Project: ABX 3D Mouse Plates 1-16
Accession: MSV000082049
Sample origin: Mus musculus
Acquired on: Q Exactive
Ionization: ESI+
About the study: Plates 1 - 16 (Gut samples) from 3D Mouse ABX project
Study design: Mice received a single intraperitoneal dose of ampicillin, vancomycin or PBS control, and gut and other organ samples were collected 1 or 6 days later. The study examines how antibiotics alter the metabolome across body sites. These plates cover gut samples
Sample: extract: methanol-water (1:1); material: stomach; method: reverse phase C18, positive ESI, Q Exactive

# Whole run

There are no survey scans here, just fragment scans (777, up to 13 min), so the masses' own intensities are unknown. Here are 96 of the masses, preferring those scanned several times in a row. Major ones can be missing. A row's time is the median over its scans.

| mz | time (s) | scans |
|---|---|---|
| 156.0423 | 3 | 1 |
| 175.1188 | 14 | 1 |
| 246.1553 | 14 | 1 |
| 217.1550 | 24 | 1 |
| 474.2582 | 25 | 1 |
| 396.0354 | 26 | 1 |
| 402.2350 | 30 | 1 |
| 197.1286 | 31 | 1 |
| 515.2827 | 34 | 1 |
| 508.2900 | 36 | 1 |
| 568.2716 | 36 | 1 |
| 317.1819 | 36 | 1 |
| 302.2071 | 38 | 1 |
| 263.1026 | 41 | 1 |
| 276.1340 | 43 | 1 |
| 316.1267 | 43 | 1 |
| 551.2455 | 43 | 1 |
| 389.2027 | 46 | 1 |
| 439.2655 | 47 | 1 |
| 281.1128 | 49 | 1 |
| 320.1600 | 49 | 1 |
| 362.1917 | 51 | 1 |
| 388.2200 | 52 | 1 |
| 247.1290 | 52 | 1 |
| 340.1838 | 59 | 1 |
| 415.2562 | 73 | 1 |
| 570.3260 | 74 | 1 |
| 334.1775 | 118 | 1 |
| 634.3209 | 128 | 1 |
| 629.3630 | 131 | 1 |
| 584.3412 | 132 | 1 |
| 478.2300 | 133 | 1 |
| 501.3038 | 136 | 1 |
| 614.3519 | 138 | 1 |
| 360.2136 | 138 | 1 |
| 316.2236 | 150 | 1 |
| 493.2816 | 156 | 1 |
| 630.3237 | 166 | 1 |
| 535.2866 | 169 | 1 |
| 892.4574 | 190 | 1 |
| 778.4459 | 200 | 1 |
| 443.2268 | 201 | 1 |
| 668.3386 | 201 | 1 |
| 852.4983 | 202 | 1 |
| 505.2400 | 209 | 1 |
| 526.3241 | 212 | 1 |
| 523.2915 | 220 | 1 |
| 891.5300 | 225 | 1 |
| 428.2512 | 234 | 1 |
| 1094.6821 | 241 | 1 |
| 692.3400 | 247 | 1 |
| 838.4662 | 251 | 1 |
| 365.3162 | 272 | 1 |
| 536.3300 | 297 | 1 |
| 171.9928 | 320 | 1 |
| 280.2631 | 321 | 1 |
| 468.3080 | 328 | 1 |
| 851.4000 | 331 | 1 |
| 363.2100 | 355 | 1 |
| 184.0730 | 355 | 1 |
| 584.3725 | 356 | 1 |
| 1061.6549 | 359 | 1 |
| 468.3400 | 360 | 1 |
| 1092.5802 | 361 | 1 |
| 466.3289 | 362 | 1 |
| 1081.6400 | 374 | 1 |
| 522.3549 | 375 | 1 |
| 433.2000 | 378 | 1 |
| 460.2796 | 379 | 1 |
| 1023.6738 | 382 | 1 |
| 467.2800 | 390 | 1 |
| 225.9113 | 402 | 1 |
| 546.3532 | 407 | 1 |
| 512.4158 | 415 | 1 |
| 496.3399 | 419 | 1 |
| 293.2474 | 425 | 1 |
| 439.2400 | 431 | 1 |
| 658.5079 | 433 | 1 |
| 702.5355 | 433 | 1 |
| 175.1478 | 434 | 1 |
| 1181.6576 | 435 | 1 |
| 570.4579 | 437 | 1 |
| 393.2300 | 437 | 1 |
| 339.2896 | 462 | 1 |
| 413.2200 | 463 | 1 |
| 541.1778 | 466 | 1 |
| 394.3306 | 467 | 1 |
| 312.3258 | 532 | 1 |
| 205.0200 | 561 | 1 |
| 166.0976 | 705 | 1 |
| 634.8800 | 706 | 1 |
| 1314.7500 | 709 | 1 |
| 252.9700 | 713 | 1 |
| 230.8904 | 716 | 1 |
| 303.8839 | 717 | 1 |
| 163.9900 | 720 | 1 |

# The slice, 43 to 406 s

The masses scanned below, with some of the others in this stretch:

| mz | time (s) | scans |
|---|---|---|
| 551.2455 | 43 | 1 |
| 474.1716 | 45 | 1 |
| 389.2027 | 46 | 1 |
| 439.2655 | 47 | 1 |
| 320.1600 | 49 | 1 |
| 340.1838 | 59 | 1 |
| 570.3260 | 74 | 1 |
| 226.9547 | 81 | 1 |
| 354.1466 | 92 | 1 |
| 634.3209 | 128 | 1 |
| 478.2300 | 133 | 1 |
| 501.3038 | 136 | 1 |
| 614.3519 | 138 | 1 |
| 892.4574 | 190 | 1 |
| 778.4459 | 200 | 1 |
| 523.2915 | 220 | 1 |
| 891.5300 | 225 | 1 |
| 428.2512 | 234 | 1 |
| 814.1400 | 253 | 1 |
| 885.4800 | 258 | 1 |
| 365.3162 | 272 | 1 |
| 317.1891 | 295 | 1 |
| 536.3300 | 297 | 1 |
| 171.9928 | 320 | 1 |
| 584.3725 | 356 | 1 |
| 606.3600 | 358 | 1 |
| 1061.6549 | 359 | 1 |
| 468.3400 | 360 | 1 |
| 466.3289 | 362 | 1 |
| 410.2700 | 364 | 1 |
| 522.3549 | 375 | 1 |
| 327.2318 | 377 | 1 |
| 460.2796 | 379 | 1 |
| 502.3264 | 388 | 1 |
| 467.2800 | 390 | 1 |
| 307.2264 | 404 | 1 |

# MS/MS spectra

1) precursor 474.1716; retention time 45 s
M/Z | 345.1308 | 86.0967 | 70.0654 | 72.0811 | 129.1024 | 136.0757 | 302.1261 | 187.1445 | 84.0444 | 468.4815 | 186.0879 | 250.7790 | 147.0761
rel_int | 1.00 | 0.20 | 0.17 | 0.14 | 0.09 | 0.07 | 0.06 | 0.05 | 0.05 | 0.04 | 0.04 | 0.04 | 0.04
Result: Tentatively Folinic acid, Nc1nc(=O)c2c([nH]1)NCC(CNc1ccc(C(=O)NC(CCC(=O)O)C(=O)O)cc1)N2C=O (C20H23N7O7, [M+H]+).
Peak formulas, by exact mass: 345.1308 = C15H17N6O4+; 302.1261 = C14H16N5O3+; 186.0879 = C7H12N3O3+; 136.0757 = C8H10NO+; 129.1024 = C6H13N2O+; 86.0967 = C5H12N+; 84.0444 = C4H6NO+; 72.0811 = C4H10N+; 70.0654 = C4H8N+
Chance of each structure for C20H23N7O7 [M+H]+: 51% Folinic acid, Nc1nc(=O)c2c([nH]1)NCC(CNc1ccc(C(=O)NC(CCC(=O)O)C(=O)O)cc1)N2C=O; 12% 10-Formyltetrahydrofolate, Nc1nc2c(c(=O)[nH]1)NC(CN(C=O)c1ccc(C(=O)NC(CCC(=O)O)C(=O)O)cc1)CN2; 7% Nc1nc(O)c2c(n1)NC(CNc1ccc(C(=O)NC(CCC(=O)O)C(=O)O)cc1)CN2C=O; 5% CN1C(=O)c2nc(N)nc(=O)n2CC1CNc1ccc(C(=O)NC(CCC(=O)O)C(=O)O)cc1; 5% Nc1nc2c(c(=O)[nH]1)NC(CNc1ccc(C(=O)NC(CCC(=O)O)C(=O)O)cc1)CN2C=O; 20% something else

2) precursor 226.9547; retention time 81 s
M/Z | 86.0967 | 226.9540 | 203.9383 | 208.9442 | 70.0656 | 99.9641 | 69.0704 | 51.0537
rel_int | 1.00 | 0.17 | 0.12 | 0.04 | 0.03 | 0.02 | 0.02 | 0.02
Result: Reads as inorganic or metal-containing ion. A better scan would help confirm this.

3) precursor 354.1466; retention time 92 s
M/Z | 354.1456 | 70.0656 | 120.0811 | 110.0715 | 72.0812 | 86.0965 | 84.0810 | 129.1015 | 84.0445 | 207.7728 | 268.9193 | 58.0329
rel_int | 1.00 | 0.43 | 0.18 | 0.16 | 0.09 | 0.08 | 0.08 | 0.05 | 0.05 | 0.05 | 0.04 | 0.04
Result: Ion formula probably C19H20N3O4+.
Peak formulas, by exact mass: 354.1456 = C19H20N3O4+ (precursor); 129.1015 = C6H13N2O+; 120.0811 = C8H10N+; 110.0715 = C5H8N3+; 86.0965 = C5H12N+; 84.0810 = C5H10N+; 84.0445 = C4H6NO+; 72.0812 = C4H10N+; 70.0656 = C4H8N+

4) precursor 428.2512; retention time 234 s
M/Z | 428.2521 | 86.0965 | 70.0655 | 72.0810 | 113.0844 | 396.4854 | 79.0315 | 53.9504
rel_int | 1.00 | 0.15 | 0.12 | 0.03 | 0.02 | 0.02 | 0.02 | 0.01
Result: Likely formula C22H35N3O4 ([M+Na]+, ion C22H35N3NaO4+). Another ion of the same compound would help confirm this.
Peak formulas, by exact mass: 428.2521 = C22H35N3NaO4+ (precursor); 86.0965 = C5H12N+; 72.0810 = C4H10N+; 70.0655 = C4H8N+

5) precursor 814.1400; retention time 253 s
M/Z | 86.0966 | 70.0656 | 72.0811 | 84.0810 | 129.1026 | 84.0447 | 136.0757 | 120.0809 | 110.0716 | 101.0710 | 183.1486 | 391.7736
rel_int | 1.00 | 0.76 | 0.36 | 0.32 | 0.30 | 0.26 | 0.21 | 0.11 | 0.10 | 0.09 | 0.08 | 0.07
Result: Small ions: 136.0757 C8H10NO+, 129.1026 C6H13N2O+, 120.0809 C8H10N+, 110.0716 C5H8N3+, 101.0710 C4H9N2O+, 86.0966 C5H12N+, 84.0810 C5H10N+, 84.0447 C4H6NO+, 72.0811 C4H10N+, 70.0656 C4H8N+. No confident formula. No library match.

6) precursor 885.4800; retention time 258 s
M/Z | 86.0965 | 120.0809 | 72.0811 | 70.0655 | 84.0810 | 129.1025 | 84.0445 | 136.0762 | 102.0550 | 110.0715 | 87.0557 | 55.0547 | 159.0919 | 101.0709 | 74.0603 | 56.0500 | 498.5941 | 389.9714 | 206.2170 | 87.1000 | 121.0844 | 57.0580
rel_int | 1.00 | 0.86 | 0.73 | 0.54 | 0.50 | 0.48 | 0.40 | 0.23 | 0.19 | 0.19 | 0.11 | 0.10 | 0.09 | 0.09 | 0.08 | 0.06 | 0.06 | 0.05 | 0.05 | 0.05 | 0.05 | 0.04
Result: Small ions: 159.0919 C10H11N2+, 136.0762 C8H10NO+, 129.1025 C6H13N2O+, 120.0809 C8H10N+, 110.0715 C5H8N3+, 102.0550 C4H8NO2+, 101.0709 C4H9N2O+, 87.0557 C3H7N2O+, 86.0965 C5H12N+, 84.0810 C5H10N+, 84.0445 C4H6NO+, 74.0603 C3H8NO+, 72.0811 C4H10N+, 70.0655 C4H8N+, 56.0500 C3H6N+, 55.0547 C4H7+. No confident formula. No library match.

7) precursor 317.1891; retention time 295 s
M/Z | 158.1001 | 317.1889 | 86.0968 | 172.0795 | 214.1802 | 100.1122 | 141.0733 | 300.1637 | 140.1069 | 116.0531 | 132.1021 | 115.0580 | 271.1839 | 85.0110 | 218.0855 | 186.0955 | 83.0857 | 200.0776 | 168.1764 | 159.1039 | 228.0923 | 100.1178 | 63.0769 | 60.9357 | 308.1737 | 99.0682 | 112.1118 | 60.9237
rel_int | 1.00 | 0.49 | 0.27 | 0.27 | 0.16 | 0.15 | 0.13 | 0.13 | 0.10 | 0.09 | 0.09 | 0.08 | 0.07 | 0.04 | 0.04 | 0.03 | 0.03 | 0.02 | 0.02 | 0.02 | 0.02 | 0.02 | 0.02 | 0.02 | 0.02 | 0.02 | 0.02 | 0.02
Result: Likely formula C15H28N2O3S ([M+H]+, ion C15H29N2O3S+).
Peak formulas, by exact mass: 317.1889 = C15H29N2O3S+ (precursor); 300.1637 = C15H26NO3S+ loss of NH3; 271.1839 = C14H27N2OS+ loss of CH2O2; 214.1802 = C12H24NO2+; 172.0795 = C8H14NOS+; 158.1001 = C8H16NS+; 141.0733 = C8H13S+; 140.1069 = C8H14NO+; 132.1021 = C6H14NO2+; 116.0531 = C5H10NS+; 115.0580 = C6H11S+; 100.1122 = C6H14N+; 86.0968 = C5H12N+

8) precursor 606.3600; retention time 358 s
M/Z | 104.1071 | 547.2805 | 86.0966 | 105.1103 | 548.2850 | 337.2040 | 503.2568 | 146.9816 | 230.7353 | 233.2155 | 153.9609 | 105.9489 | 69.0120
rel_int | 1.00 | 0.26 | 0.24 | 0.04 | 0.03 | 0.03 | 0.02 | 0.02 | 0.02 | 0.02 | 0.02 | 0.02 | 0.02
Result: Small ions: 104.1071 C5H14NO+, 86.0966 C5H12N+. No confident formula. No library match.

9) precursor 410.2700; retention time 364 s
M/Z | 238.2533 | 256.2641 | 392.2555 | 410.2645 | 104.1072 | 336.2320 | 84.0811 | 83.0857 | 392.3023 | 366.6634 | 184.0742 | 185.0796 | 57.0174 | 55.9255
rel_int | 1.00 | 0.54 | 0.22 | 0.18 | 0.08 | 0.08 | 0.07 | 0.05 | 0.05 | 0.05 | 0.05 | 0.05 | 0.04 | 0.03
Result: Ranked ion formulas (unconfirmed): C26H36NO3+, score 0.85. Top candidate: [M+H]+ of C26H35NO3. Assuming C26H36NO3+: fragment formulas: 336.2320 C23H30NO+, 104.1072 C5H14NO+, 84.0811 C5H10N+, 83.0857 C6H11+. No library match.

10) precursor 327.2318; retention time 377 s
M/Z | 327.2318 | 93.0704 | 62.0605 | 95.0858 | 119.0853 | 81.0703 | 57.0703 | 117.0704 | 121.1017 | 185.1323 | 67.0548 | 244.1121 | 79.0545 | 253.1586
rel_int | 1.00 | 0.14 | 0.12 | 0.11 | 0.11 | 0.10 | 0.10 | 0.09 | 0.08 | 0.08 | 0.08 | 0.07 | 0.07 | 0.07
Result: Composition C22H31O2+; not identified further.
Peak formulas, by exact mass: 327.2318 = C22H31O2+ (precursor); 253.1586 = C18H21O+ loss of C4H10O; 185.1323 = C14H17+; 121.1017 = C9H13+; 119.0853 = C9H11+; 117.0704 = C9H9+; 95.0858 = C7H11+; 93.0704 = C7H9+; 81.0703 = C6H9+; 79.0545 = C6H7+; 67.0548 = C5H7+; 57.0703 = C4H9+

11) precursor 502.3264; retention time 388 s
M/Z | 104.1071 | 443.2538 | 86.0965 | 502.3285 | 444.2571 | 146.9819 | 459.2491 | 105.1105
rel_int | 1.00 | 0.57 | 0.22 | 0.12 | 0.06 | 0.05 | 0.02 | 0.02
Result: Composition C24H50NNaO6P+; not identified further.
Peak formulas, by exact mass: 502.3285 = C24H50NNaO6P+ (precursor); 443.2538 = C21H41NaO6P+ loss of C3H9N; 146.9819 = C2H5NaO4P+; 104.1071 = C5H14NO+; 86.0965 = C5H12N+

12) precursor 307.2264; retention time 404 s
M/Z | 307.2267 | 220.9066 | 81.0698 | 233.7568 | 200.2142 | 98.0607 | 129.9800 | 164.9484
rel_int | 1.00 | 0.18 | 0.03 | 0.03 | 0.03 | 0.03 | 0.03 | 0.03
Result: Composition C19H31O3+; not identified further. A better scan would help confirm this.

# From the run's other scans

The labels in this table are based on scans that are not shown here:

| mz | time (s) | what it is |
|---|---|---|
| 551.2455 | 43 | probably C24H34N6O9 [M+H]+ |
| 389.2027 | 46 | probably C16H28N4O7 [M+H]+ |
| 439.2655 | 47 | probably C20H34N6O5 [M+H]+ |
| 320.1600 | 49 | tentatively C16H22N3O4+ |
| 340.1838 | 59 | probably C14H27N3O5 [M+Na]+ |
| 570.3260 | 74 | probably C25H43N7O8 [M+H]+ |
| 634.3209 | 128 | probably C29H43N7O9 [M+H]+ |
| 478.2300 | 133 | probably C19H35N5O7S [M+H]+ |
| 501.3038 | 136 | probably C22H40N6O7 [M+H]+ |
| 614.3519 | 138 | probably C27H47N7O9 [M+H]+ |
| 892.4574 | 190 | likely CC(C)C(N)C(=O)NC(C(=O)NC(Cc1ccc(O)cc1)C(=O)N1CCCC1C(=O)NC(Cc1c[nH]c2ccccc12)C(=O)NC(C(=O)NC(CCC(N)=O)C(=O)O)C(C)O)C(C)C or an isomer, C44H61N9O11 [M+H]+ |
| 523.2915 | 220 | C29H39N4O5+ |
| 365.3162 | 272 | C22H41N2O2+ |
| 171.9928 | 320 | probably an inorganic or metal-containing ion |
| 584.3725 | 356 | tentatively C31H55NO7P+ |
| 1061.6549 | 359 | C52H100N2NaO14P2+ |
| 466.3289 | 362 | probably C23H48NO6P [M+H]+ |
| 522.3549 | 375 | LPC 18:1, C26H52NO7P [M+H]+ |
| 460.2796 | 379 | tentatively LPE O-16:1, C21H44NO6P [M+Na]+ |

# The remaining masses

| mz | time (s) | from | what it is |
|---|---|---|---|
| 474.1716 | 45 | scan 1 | tentatively Folinic acid, C20H23N7O7 [M+H]+ |
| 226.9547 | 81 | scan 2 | probably an inorganic or metal-containing ion |
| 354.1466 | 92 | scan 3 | tentatively C19H20N3O4+ |
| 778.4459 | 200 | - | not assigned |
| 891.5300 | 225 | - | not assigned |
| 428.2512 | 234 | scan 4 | probably C22H35N3O4 [M+Na]+ |
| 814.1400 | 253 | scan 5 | not assigned |
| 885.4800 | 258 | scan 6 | not assigned |
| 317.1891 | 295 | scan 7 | probably C15H28N2O3S [M+H]+ |
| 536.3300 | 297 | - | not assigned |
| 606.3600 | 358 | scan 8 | not assigned |
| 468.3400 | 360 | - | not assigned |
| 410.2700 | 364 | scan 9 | not assigned |
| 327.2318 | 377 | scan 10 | C22H31O2+ |
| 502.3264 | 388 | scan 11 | C24H50NNaO6P+ |
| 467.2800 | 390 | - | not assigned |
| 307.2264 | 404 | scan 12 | probably C19H31O3+ |